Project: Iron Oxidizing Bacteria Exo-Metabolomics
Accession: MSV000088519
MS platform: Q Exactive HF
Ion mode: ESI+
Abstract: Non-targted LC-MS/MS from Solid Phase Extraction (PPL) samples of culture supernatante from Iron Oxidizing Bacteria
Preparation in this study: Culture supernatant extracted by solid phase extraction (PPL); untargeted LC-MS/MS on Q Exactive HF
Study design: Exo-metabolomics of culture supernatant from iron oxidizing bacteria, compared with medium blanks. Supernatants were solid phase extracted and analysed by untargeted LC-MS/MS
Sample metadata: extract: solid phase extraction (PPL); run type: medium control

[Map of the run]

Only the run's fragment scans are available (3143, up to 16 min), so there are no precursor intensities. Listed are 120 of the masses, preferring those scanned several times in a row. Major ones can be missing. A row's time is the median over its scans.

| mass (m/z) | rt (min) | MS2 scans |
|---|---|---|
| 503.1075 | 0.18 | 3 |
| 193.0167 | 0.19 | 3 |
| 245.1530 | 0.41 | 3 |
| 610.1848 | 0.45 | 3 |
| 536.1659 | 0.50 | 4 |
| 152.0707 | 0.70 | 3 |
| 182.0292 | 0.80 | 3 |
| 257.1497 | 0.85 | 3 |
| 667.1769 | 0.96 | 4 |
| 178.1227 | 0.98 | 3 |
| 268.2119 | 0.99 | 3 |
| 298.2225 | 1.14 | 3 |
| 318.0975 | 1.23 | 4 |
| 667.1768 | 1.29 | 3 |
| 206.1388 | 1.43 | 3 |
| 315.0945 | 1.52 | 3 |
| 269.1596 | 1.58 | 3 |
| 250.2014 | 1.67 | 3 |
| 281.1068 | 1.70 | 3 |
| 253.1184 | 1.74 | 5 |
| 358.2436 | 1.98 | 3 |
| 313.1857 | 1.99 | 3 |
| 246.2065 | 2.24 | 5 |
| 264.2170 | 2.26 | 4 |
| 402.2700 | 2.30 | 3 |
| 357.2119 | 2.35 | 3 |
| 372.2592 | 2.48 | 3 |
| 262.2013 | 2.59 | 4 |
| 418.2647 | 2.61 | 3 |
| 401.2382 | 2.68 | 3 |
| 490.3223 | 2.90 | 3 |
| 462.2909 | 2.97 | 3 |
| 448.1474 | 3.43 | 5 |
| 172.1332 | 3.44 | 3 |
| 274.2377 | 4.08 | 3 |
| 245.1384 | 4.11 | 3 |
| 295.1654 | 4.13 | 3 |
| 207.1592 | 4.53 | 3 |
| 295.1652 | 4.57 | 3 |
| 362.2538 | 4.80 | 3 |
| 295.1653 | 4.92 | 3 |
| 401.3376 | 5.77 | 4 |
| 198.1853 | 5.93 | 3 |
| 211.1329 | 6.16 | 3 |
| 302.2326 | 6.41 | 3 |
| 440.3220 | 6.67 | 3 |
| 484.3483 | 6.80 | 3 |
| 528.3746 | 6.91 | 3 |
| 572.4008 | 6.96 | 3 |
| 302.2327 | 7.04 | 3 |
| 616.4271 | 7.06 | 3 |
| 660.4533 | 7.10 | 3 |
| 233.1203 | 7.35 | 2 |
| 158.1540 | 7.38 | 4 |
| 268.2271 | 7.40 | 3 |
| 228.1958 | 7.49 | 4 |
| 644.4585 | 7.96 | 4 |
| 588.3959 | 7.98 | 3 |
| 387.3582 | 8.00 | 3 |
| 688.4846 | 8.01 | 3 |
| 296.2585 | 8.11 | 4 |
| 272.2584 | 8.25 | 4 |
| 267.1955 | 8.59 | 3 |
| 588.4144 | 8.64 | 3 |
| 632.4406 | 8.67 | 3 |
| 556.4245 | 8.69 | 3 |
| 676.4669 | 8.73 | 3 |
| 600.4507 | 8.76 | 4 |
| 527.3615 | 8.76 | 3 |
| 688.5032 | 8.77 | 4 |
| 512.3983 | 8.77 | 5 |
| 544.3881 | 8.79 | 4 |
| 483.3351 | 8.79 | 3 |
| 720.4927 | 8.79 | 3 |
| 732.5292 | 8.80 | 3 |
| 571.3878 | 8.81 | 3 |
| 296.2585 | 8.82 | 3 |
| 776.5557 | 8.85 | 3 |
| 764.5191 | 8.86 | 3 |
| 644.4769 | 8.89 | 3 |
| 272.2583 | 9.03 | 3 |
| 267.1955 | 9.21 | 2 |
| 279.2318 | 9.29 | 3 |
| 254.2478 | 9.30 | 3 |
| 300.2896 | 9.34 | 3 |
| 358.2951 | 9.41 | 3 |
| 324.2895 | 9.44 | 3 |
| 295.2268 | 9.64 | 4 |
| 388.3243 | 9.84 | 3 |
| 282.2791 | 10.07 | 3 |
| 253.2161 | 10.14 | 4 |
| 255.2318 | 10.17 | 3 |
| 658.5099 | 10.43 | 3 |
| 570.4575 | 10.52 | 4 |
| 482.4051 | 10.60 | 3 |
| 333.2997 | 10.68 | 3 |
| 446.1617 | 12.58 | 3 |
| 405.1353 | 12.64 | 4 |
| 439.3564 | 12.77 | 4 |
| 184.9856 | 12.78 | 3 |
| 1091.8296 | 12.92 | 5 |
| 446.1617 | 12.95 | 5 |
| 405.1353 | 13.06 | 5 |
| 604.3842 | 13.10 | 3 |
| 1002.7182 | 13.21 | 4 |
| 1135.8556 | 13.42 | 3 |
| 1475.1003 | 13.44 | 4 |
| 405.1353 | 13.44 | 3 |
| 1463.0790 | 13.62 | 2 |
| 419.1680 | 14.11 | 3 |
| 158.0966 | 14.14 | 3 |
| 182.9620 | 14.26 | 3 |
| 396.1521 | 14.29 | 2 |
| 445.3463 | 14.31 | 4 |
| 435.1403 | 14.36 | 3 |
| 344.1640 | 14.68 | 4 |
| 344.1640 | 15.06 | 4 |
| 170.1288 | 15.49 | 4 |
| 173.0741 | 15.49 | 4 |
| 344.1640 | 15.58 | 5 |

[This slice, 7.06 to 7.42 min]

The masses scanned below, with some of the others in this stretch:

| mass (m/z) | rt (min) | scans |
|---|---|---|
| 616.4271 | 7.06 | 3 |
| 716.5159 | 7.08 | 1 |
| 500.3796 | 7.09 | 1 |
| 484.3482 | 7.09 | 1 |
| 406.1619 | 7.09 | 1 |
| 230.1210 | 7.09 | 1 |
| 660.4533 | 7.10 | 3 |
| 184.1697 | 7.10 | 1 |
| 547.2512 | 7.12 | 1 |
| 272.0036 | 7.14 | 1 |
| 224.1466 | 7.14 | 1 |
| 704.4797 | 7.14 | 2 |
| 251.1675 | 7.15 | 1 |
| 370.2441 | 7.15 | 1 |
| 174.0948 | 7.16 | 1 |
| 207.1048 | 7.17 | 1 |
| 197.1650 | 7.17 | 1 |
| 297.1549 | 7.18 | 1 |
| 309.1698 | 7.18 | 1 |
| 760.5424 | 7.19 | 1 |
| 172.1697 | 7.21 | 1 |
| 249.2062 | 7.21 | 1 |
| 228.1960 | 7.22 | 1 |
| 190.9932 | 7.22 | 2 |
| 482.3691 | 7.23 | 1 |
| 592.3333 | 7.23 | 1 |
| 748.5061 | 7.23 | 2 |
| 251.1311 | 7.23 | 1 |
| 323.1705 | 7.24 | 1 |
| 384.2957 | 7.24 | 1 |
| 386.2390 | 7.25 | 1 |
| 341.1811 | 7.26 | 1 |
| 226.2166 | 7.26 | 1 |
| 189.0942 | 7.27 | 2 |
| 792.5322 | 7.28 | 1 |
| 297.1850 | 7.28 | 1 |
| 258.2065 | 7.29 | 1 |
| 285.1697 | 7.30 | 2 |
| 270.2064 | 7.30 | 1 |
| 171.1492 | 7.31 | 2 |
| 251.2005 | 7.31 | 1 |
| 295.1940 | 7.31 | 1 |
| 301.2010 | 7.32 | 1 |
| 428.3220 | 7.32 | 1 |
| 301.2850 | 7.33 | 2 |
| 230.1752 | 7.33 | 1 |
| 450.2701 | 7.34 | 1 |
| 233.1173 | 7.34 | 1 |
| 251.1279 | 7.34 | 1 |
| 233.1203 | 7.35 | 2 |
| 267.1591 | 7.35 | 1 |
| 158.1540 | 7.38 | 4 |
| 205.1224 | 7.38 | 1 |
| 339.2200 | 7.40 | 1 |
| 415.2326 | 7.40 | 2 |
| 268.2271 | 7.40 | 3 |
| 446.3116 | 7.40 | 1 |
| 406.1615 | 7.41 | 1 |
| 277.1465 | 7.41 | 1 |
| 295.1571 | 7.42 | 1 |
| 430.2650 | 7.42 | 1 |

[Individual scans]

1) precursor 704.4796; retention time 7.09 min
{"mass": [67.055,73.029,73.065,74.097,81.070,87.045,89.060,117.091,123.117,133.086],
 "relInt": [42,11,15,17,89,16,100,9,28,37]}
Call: Formula candidates: C33H70NO14+, score 0.51. Assuming C33H70NO14+: fragment formulas: 133.086 C6H13O3+, 123.117 C9H15+, 117.091 C6H13O2+, 89.060 C4H9O2+, 87.045 C4H7O2+, 81.070 C6H9+, 73.065 C4H9O+, 73.029 C3H5O2+, 67.055 C5H7+. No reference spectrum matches.

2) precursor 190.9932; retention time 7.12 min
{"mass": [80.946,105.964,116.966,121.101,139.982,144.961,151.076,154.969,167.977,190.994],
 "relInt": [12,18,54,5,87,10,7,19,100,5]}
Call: Likely inorganic or metal-containing ion.

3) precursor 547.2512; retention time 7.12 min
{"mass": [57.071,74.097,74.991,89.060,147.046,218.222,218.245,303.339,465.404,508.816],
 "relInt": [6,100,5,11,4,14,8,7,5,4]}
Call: Low-mass fragments fit 89.060 C4H9O2+, 74.097 C4H12N+. Formula: undetermined. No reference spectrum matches.

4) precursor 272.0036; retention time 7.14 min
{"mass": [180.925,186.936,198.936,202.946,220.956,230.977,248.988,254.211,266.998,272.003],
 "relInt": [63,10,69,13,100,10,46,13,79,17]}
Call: Likely inorganic or metal-containing ion.

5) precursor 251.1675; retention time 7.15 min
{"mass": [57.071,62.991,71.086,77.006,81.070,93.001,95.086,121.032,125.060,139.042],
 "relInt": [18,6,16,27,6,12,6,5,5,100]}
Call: The ion is C12H27O3S+.
Peak formulas, by exact mass: 57.071 = C4H9+ (C8H18O3S lost); 62.991 = CH3OS+ (C11H24O2 lost); 71.086 = C5H11+ (C7H16O3S lost); 77.006 = C2H5OS+ (C10H22O2 lost); 81.070 = C6H9+; 93.001 = C2H5O2S+ (C10H22O lost); 95.086 = C7H11+; 121.032 = C4H9O2S+ (C8H18O lost); 139.042 = C4H11O3S+ (C8H16 lost)

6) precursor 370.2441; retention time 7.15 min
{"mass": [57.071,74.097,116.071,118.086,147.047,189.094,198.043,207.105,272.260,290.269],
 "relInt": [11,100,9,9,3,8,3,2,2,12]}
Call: Low-mass fragments fit 118.086 C5H12NO2+, 116.071 C5H10NO2+, 74.097 C4H12N+, 57.071 C4H9+. Formula candidates: C16H36NO8+, score 0.43. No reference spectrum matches.

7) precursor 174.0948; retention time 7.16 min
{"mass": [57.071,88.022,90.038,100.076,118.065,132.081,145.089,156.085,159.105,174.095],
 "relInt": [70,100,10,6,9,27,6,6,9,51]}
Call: Ion C8H16NOS+, likely [M+H]+ of C8H15NOS; structure open.
Peak formulas, by exact mass: 57.071 = C4H9+ (C4H7NOS lost); 88.022 = C3H6NS+ (C5H10O lost); 90.038 = C3H8NS+ (C5H8O lost); 100.076 = C5H10NO+ (C3H6S lost); 156.085 = C8H14NS+ (H2O lost); 174.095 = C8H16NOS+ (precursor)

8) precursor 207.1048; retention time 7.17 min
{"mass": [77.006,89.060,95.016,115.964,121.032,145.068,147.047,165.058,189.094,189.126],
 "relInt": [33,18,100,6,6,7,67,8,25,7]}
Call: Tentative composition C9H19O3S+.
Peak formulas, by exact mass: 77.006 = C2H5OS+ (C7H14O2 lost); 89.060 = C4H9O2+ (C5H10OS lost); 95.016 = C2H7O2S+ (C7H12O lost); 121.032 = C4H9O2S+ (C5H10O lost); 145.068 = C7H13OS+ (C2H6O2 lost); 147.047 = C6H11O2S+ (C3H8O lost); 165.058 = C6H13O3S+ (C3H6 lost); 189.094 = C9H17O2S+ (H2O lost)

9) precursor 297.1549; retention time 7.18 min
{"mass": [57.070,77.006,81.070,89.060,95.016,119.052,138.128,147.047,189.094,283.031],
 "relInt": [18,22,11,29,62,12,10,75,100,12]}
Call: Low-mass fragments fit 89.060 C4H9O2+, 81.070 C6H9+, 57.070 C4H9+. Commonly read as 89.060 (polyethylene glycol unit), though other structures fit. Formula: undetermined. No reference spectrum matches.

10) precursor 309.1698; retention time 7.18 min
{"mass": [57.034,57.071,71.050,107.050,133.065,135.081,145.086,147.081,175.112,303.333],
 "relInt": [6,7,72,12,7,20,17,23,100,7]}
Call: The ion is C17H25O5+.
Peak formulas, by exact mass: 57.034 = C3H5O+; 57.071 = C4H9+; 71.050 = C4H7O+; 107.050 = C7H7O+; 133.065 = C9H9O+ (C8H16O4 lost); 135.081 = C9H11O+ (C8H14O4 lost); 145.086 = C7H13O3+ (C10H12O2 lost); 147.081 = C10H11O+ (C7H14O4 lost); 175.112 = C12H15O+ (C5H10O4 lost)

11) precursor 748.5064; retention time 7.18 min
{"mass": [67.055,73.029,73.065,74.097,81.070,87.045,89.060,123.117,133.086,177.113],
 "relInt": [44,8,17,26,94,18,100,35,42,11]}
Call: Low-mass fragments fit 133.086 C6H13O3+, 123.117 C9H15+, 89.060 C4H9O2+, 87.045 C4H7O2+, 81.070 C6H9+, 74.097 C4H12N+, 73.065 C4H9O+, 73.029 C3H5O2+, 67.055 C5H7+. Commonly read as 133.086 (polyethylene glycol unit), 89.060 (polyethylene glycol unit), though other structures fit. Formula candidates: C35H74NO15+, score 0.19. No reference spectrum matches.

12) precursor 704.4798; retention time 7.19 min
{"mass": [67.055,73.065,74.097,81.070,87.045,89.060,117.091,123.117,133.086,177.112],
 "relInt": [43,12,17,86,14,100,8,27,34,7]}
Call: Low-mass fragments fit 133.086 C6H13O3+, 123.117 C9H15+, 117.091 C6H13O2+, 89.060 C4H9O2+, 87.045 C4H7O2+, 81.070 C6H9+, 74.097 C4H12N+, 73.065 C4H9O+, 67.055 C5H7+. Commonly read as 133.086 (polyethylene glycol unit), 89.060 (polyethylene glycol unit), though other structures fit. Formula candidates: C33H70NO14+, score 0.44. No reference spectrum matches.

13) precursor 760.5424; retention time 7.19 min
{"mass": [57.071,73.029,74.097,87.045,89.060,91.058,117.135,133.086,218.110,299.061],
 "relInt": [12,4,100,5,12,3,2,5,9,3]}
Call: Low-mass fragments fit 133.086 C6H13O3+, 89.060 C4H9O2+, 87.045 C4H7O2+, 74.097 C4H12N+. Formula: undetermined. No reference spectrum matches.

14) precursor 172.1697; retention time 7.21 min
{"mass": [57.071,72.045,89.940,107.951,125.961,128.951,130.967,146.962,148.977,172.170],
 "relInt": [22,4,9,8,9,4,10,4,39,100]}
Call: Tentative composition C10H22NO+.

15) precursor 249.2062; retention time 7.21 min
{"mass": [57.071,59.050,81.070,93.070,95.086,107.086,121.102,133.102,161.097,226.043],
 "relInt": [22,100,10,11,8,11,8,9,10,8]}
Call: Ion C13H29O4+, likely [M+H]+ of C13H28O4; structure open.
Peak formulas, by exact mass: 57.071 = C4H9+ (C9H20O4 lost); 59.050 = C3H7O+ (C10H22O3 lost); 81.070 = C6H9+; 93.070 = C7H9+; 95.086 = C7H11+; 107.086 = C8H11+; 121.102 = C9H13+; 133.102 = C10H13+
Ranked candidates for C13H28O4 [M+H]+: Tripropylene glycol butyl ether, CCCCOC(CC)OC(C)COC(O)CC: 0.12; 1-[1-(1-butoxypropan-2-yloxy)propan-2-yloxy]propan-1-ol, CCCCOCC(C)OCC(C)OC(O)CC: 0.07; 1-[3-[3-(2-methylpropoxy)propoxy]propoxy]propan-1-ol, CCC(O)OCCCOCCCOCC(C)C: 0.03; not listed: 0.78

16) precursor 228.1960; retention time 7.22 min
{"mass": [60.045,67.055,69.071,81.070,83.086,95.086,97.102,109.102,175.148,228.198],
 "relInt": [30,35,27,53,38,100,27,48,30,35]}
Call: The ion is C13H26NO2+.
Peak formulas, by exact mass: 60.045 = C2H6NO+ (C11H20O lost); 67.055 = C5H7+ (C8H19NO2 lost); 69.071 = C5H9+ (C8H17NO2 lost); 81.070 = C6H9+ (C7H17NO2 lost); 83.086 = C6H11+ (C7H15NO2 lost); 95.086 = C7H11+ (C6H15NO2 lost); 97.102 = C7H13+ (C6H13NO2 lost); 109.102 = C8H13+ (C5H13NO2 lost); 175.148 = C13H19+ (2 H2O + NH3 lost); 228.198 = C13H26NO2+ (precursor)

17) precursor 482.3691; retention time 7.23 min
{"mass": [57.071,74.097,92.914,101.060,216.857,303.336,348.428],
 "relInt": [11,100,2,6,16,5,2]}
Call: Formula candidates: C24H52NO8+, score 0.55. Assuming C24H52NO8+: assigned ions: 101.060 C5H9O2+, 57.071 C4H9+. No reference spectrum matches.

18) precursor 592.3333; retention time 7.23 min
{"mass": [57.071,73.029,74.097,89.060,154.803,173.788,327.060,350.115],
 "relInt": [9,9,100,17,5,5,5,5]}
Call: Low-mass fragments fit 89.060 C4H9O2+, 74.097 C4H12N+, 73.029 C3H5O2+. Commonly read as 89.060 (polyethylene glycol unit), though other structures fit. Formula candidates: C28H50NO12+, score 0.47. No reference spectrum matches.

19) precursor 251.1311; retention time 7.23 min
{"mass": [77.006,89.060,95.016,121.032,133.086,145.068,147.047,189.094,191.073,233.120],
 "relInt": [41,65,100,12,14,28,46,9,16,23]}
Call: Precursor loses H2O to 233.120. Low-mass fragments fit 133.086 C6H13O3+, 89.060 C4H9O2+. Commonly read as 89.060 (polyethylene glycol unit), though other structures fit. Formula: undetermined. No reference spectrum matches.

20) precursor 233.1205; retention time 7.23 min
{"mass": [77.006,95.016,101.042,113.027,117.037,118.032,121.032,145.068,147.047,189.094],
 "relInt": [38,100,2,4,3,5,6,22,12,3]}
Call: Formula candidates: C11H21O3S+, score 0.63. Assuming C11H21O3S+: assigned ions: 147.047 C6H11O2S+, 145.068 C7H13OS+, 121.032 C4H9O2S+, 95.016 C2H7O2S+, 77.006 C2H5OS+. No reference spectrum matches.

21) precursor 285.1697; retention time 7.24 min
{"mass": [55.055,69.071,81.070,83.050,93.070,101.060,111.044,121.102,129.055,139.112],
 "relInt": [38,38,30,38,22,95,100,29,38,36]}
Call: The ion is C15H25O5+.
Peak formulas, by exact mass: 55.055 = C4H7+; 69.071 = C5H9+; 81.070 = C6H9+; 83.050 = C5H7O+; 93.070 = C7H9+ (C8H16O5 lost); 101.060 = C5H9O2+ (C10H16O3 lost); 111.044 = C6H7O2+ (C9H18O3 lost); 121.102 = C9H13+ (C6H12O5 lost); 129.055 = C6H9O3+ (C9H16O2 lost); 139.112 = C9H15O+ (C6H10O4 lost)

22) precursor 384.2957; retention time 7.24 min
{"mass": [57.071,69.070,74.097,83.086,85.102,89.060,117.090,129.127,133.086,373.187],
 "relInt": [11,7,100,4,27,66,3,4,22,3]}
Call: Low-mass fragments fit 133.086 C6H13O3+, 89.060 C4H9O2+, 85.102 C6H13+, 74.097 C4H12N+, 69.070 C5H9+, 57.071 C4H9+. Commonly read as 133.086 (polyethylene glycol unit), 89.060 (polyethylene glycol unit), though other structures fit. Formula: undetermined. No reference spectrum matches.

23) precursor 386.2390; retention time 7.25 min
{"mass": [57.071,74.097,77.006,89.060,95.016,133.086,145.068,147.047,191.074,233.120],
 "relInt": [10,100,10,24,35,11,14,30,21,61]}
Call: Low-mass fragments fit 133.086 C6H13O3+, 89.060 C4H9O2+, 74.097 C4H12N+. Commonly read as 89.060 (polyethylene glycol unit), though other structures fit. Formula: undetermined. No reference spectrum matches.

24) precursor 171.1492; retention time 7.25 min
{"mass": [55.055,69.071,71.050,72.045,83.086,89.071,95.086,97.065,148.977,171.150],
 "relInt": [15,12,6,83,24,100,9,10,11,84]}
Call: Ion C9H19N2O+, likely [M+H]+ of C9H18N2O; structure open.
Peak formulas, by exact mass: 55.055 = C4H7+ (C5H12N2O lost); 69.071 = C5H9+ (C4H10N2O lost); 71.050 = C4H7O+ (C5H12N2 lost); 72.045 = C3H6NO+ (C6H13N lost); 83.086 = C6H11+ (C3H8N2O lost); 89.071 = C3H9N2O+ (C6H10 lost); 95.086 = C7H11+ (C2H8N2O lost); 97.065 = C6H9O+ (C3H10N2 lost); 171.150 = C9H19N2O+ (precursor)
Ranked candidates for C9H18N2O [M+H]+: 3-Cyclohexyl-1,1-dimethylurea, CN(C)C(=O)NC1CCCCC1: 0.49; not listed: 0.51

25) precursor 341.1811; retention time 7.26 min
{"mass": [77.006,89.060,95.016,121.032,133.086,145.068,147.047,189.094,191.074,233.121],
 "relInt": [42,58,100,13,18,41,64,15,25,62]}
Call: Low-mass fragments fit 133.086 C6H13O3+, 89.060 C4H9O2+. Commonly read as 133.086 (polyethylene glycol unit), 89.060 (polyethylene glycol unit), though other structures fit. Formula: undetermined. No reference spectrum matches.

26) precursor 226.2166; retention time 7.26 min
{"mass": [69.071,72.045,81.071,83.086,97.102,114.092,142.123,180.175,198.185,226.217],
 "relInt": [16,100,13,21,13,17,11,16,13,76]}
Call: Ion C14H28NO+, likely [M+H]+ of C14H27NO; structure open.
Peak formulas, by exact mass: 69.071 = C5H9+ (C9H19NO lost); 72.045 = C3H6NO+ (C11H22 lost); 81.071 = C6H9+ (C8H19NO lost); 83.086 = C6H11+ (C8H17NO lost); 97.102 = C7H13+ (C7H15NO lost); 114.092 = C6H12NO+ (C8H16 lost); 142.123 = C8H16NO+ (C6H12 lost); 180.175 = C12H22N+ (C2H6O lost); 198.185 = C12H24NO+ (C2H4 lost); 226.217 = C14H28NO+ (precursor)

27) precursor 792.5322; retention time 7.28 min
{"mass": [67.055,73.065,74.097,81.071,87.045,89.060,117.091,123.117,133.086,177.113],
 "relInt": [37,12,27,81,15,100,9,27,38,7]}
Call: Low-mass fragments fit 133.086 C6H13O3+, 123.117 C9H15+, 117.091 C6H13O2+, 89.060 C4H9O2+, 87.045 C4H7O2+, 81.071 C6H9+, 74.097 C4H12N+, 73.065 C4H9O+, 67.055 C5H7+. Commonly read as 133.086 (polyethylene glycol unit), 89.060 (polyethylene glycol unit), though other structures fit. Formula: undetermined. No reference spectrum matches.

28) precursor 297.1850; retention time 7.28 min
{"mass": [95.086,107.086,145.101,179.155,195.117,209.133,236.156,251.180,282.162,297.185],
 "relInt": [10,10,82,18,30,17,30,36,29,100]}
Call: The ion is C20H25O2+. Class: Prenol lipids.
Peak formulas, by exact mass: 95.086 = C7H11+; 107.086 = C8H11+ (C12H14O2 lost); 145.101 = C11H13+ (C9H12O2 lost); 195.117 = C15H15+ (C5H10O2 lost); 209.133 = C16H17+ (C4H8O2 lost); 236.156 = C18H20+•; 251.180 = C19H23+ (CH2O2 lost); 282.162 = C19H22O2+•; 297.185 = C20H25O2+ (precursor)

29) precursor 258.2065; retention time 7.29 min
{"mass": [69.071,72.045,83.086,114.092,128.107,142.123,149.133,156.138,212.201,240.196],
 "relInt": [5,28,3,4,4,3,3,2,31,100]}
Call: Ion C14H28NO3+, likely [M+H]+ of C14H27NO3; structure open. Class: Fatty Acyls.
Peak formulas, by exact mass: 69.071 = C5H9+ (C9H19NO3 lost); 72.045 = C3H6NO+ (C11H22O2 lost); 114.092 = C6H12NO+ (C8H16O2 lost); 212.201 = C13H26NO+ (CH2O2 lost); 240.196 = C14H26NO2+ (H2O lost)

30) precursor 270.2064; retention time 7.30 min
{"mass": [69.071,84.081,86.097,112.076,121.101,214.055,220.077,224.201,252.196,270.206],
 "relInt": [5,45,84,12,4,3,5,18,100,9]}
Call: Ion C15H28NO3+, likely [M+H]+ of C15H27NO3; structure open. Class: Fatty Acyls.
Peak formulas, by exact mass: 69.071 = C5H9+; 84.081 = C5H10N+ (C10H18O3 lost); 86.097 = C5H12N+ (C10H16O3 lost); 112.076 = C6H10NO+ (C9H18O2 lost); 224.201 = C14H26NO+ (CH2O2 lost); 252.196 = C15H26NO2+ (H2O lost); 270.206 = C15H28NO3+ (precursor)
Ranked candidates for C15H27NO3 [M+H]+: 10-oxo-10-piperidin-1-yldecanoic acid, O=C(O)CCCCCCCCC(=O)N1CCCCC1 (in silico): 0.21; not listed: 0.79

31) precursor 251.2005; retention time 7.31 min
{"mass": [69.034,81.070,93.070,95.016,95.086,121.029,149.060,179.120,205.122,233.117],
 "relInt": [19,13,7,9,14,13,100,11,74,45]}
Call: Tentative composition C16H27O2+. Much of the strong signal is not assigned to this ion.

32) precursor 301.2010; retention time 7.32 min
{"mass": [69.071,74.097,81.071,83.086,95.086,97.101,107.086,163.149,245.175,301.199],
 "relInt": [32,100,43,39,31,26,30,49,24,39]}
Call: The ion is C16H29O5+.
Peak formulas, by exact mass: 69.071 = C5H9+; 81.071 = C6H9+; 83.086 = C6H11+; 95.086 = C7H11+; 97.101 = C7H13+; 107.086 = C8H11+ (C8H18O5 lost); 163.149 = C12H19+ (C4H10O5 lost); 245.175 = C13H25O4+ (C3H4O lost); 301.199 = C16H29O5+ (precursor)

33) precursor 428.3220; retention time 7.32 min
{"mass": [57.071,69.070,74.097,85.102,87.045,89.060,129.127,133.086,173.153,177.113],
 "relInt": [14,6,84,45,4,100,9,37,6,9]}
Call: The ion is C20H46NO8+. Class: Organooxygen compounds.
Peak formulas, by exact mass: 57.071 = C4H9+; 69.070 = C5H9+; 85.102 = C6H13+; 87.045 = C4H7O2+; 89.060 = C4H9O2+; 129.127 = C8H17O+; 133.086 = C6H13O3+; 173.153 = C10H21O2+; 177.113 = C8H17O4+

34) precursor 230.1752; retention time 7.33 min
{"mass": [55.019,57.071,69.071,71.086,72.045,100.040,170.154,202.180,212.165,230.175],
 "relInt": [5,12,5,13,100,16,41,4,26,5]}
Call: Ion C12H24NO3+, likely [M+H]+ of C12H23NO3; structure open.
Peak formulas, by exact mass: 55.019 = C3H3O+ (C9H21NO2 lost); 57.071 = C4H9+ (C8H15NO3 lost); 69.071 = C5H9+ (C7H15NO3 lost); 71.086 = C5H11+ (C7H13NO3 lost); 72.045 = C3H6NO+ (C9H18O2 lost); 100.040 = C4H6NO2+ (C8H18O lost); 170.154 = C10H20NO+ (C2H4O2 lost); 202.180 = C11H24NO2+ (CO lost); 212.165 = C12H22NO2+ (H2O lost); 230.175 = C12H24NO3+ (precursor)

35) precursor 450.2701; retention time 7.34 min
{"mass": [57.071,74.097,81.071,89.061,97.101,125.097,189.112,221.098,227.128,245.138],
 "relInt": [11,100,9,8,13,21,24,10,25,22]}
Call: Tentative composition C21H40NO9+.
Peak formulas, by exact mass: 57.071 = C4H9+; 74.097 = C4H12N+; 81.071 = C6H9+; 89.061 = C4H9O2+; 97.101 = C7H13+; 125.097 = C8H13O+; 189.112 = C9H17O4+; 221.098 = C16H13O+; 227.128 = C12H19O4+; 245.138 = C12H21O5+

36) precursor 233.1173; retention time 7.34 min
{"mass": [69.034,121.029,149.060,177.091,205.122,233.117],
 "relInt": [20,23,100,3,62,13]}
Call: Tentatively 5-(4-ethoxyphenyl)-3-methyl-5-oxopentanoic acid, CCOc1ccc(C(=O)CC(C)CC(=O)O)cc1 or a related isomer (C14H18O4, [M+H-H2O]+). Class: Organooxygen compounds.
Peak formulas, by exact mass: 69.034 = C4H5O+ (C10H12O2 lost); 121.029 = C7H5O2+ (C7H12O lost); 149.060 = C9H9O2+ (C5H8O lost); 205.122 = C13H17O2+ (CO lost); 233.117 = C14H17O3+ (precursor)
Ranked candidates for C14H18O4 [M+H-H2O]+: 5-(4-ethoxyphenyl)-3-methyl-5-oxopentanoic acid, CCOc1ccc(C(=O)CC(C)CC(=O)O)cc1: 0.29; not listed: 0.71

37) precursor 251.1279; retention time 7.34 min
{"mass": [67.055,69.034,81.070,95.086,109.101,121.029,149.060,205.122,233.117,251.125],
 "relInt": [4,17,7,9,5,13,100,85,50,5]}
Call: Elutes with scan 36, and the two masses fit one molecule, C14H18O4, as [M+H-H2O]+ there and [M+H]+ here. So this ion is probably C14H19O4+.
Peak formulas, by exact mass: 67.055 = C5H7+ (C9H12O4 lost); 69.034 = C4H5O+ (C10H14O3 lost); 81.070 = C6H9+ (C8H10O4 lost); 95.086 = C7H11+ (C7H8O4 lost); 109.101 = C8H13+ (C6H6O4 lost); 121.029 = C7H5O2+ (C7H14O2 lost); 149.060 = C9H9O2+ (C5H10O2 lost); 205.122 = C13H17O2+ (CH2O2 lost); 233.117 = C14H17O3+ (H2O lost)
Ranked candidates for C14H18O4 [M+H]+: 5-(4-ethoxyphenyl)-3-methyl-5-oxopentanoic acid, CCOc1ccc(C(=O)CC(C)CC(=O)O)cc1: 0.22; 6-(4-ethoxyphenyl)-6-oxohexanoic acid, CCOc1ccc(C(=O)CCCCC(=O)O)cc1: 0.17; not listed: 0.61

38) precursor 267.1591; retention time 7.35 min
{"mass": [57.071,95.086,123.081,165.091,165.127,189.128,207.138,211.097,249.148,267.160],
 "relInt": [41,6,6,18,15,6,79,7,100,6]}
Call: Ion C15H23O4+, likely [M+H]+ of C15H22O4; structure open.
Peak formulas, by exact mass: 57.071 = C4H9+; 95.086 = C7H11+ (C8H12O4 lost); 123.081 = C8H11O+ (C7H12O3 lost); 165.091 = C10H13O2+ (C5H10O2 lost); 165.127 = C11H17O+ (C4H6O3 lost); 189.128 = C13H17O+ (C2H6O3 lost); 207.138 = C13H19O2+ (C2H4O2 lost); 211.097 = C11H15O4+ (C4H8 lost); 249.148 = C15H21O3+ (H2O lost); 267.160 = C15H23O4+ (precursor)

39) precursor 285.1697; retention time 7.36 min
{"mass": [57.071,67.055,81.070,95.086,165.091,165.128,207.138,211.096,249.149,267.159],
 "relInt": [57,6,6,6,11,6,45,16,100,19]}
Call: Ion C15H25O5+, likely [M+H]+ of C15H24O5; structure open.
Peak formulas, by exact mass: 57.071 = C4H9+; 67.055 = C5H7+; 81.070 = C6H9+; 95.086 = C7H11+ (C8H14O5 lost); 165.091 = C10H13O2+ (C5H12O3 lost); 165.128 = C11H17O+ (C4H8O4 lost); 207.138 = C13H19O2+ (C2H6O3 lost); 249.149 = C15H21O3+ (2 H2O lost)
Ranked candidates for C15H24O5 [M+H]+: Dihydroartemisinin, CC1CCC2C(C)C(O)OC3OC4(C)CCC1C32OO4: 0.14; CC(C)(C)C1(O)CC2OCCC23COC2OCC(O)C231: 0.03; not listed: 0.83

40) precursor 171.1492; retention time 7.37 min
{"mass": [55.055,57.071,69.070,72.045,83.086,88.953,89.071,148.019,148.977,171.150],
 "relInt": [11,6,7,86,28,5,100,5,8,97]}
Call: Ion C9H19N2O+, likely [M+H]+ of C9H18N2O; structure open.
Peak formulas, by exact mass: 55.055 = C4H7+ (C5H12N2O lost); 57.071 = C4H9+ (C5H10N2O lost); 69.070 = C5H9+ (C4H10N2O lost); 72.045 = C3H6NO+ (C6H13N lost); 83.086 = C6H11+ (C3H8N2O lost); 89.071 = C3H9N2O+ (C6H10 lost); 171.150 = C9H19N2O+ (precursor)
Ranked candidates for C9H18N2O [M+H]+: 3-Cyclohexyl-1,1-dimethylurea, CN(C)C(=O)NC1CCCCC1: 0.50; not listed: 0.50

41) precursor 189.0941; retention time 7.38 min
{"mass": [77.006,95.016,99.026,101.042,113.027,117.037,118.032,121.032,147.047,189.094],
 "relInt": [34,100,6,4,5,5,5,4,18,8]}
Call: Precursor loses C3H6 to 147.047. Formula candidates: C9H17O2S+, score 0.57. Assuming C9H17O2S+: fragment formulas: 147.047 C6H11O2S+, 117.037 C5H9OS+, 101.042 C5H9S+, 99.026 C5H7S+, 95.016 C2H7O2S+, 77.006 C2H5OS+. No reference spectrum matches.

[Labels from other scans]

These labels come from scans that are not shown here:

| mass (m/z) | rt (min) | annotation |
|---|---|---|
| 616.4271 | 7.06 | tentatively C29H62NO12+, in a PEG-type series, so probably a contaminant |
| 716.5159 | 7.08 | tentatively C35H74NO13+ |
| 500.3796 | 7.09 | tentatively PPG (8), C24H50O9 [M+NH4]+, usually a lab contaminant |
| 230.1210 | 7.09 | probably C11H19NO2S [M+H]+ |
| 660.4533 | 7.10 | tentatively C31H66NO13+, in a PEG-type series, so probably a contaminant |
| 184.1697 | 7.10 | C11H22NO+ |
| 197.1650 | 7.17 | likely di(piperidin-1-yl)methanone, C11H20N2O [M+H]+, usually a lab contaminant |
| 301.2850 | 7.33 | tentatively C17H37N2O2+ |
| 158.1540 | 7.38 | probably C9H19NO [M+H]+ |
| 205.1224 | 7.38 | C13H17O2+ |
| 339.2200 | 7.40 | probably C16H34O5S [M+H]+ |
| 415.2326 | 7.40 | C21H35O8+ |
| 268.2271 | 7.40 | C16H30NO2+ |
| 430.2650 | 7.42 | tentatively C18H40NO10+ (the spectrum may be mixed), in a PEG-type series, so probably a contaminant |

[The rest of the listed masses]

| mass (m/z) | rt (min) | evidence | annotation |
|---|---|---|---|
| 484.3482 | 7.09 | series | likely a PEG-type polymer or detergent, one of a series 44.026 Da apart in neutral mass |
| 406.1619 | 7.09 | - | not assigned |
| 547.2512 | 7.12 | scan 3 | not assigned |
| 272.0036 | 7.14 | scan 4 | probably an inorganic or metal-containing ion |
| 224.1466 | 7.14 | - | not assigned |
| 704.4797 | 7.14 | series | likely a PEG-type polymer or detergent, one of a series 44.026 Da apart in neutral mass |
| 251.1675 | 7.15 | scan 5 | C12H27O3S+ |
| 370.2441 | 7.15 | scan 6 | not assigned |
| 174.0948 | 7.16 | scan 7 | probably C8H15NOS [M+H]+ |
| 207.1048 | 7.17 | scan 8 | tentatively C9H19O3S+ |
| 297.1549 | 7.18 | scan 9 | not assigned |
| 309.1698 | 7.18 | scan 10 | C17H25O5+ |
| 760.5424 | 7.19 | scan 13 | not assigned |
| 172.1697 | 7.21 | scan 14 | tentatively C10H22NO+ |
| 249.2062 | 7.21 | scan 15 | probably C13H28O4 [M+H]+ |
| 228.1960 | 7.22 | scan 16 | C13H26NO2+ |
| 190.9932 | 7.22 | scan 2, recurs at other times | probably an inorganic or metal-containing ion (perhaps background, or a peak's tail) |
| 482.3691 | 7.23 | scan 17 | not assigned |
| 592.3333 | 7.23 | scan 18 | not assigned |
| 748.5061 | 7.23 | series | likely a PEG-type polymer or detergent, one of a series 44.026 Da apart in neutral mass |
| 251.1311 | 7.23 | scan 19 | not assigned |
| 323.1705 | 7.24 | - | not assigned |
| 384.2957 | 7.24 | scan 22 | not assigned |
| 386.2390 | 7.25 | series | likely a PEG-type polymer or detergent, one of a series 44.026 Da apart in neutral mass |
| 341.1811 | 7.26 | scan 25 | not assigned |
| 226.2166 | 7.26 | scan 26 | probably C14H27NO [M+H]+ |
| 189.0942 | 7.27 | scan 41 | not assigned |
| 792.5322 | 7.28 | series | likely a PEG-type polymer or detergent, one of a series 44.026 Da apart in neutral mass |
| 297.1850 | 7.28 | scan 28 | C20H25O2+ |
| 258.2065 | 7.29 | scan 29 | probably C14H27NO3 [M+H]+ |
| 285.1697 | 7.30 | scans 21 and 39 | probably C15H24O5 [M+H]+ |
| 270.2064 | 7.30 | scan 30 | probably C15H27NO3 [M+H]+ |
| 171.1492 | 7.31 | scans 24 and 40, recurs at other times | probably C9H18N2O [M+H]+ (perhaps background, or a peak's tail) |
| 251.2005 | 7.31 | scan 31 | tentatively C16H27O2+ (the spectrum may be mixed) |
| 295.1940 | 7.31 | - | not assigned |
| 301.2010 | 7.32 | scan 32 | C16H29O5+ |
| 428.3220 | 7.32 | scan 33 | C20H46NO8+ |
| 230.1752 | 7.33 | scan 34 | probably C12H23NO3 [M+H]+ |
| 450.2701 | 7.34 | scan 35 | tentatively C21H40NO9+ |
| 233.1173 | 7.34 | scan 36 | tentatively 5-(4-ethoxyphenyl)-3-methyl-5-oxopentanoic acid or an isomer, C14H18O4 [M+H-H2O]+ |
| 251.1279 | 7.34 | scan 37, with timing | probably [M+H]+ of the molecule that gives 233.1173 (C14H18O4) |
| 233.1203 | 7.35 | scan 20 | not assigned |
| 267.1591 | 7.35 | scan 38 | probably C15H22O4 [M+H]+ |
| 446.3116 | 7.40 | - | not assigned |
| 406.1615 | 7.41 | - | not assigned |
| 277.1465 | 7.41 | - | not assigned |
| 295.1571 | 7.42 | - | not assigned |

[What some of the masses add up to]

- At 7.34 min, 2 masses probably come from one molecule, tentatively 5-(4-ethoxyphenyl)-3-methyl-5-oxopentanoic acid or an isomer (C14H18O4): 233.1173 [M+H-H2O]+ and 251.1279 [M+H]+.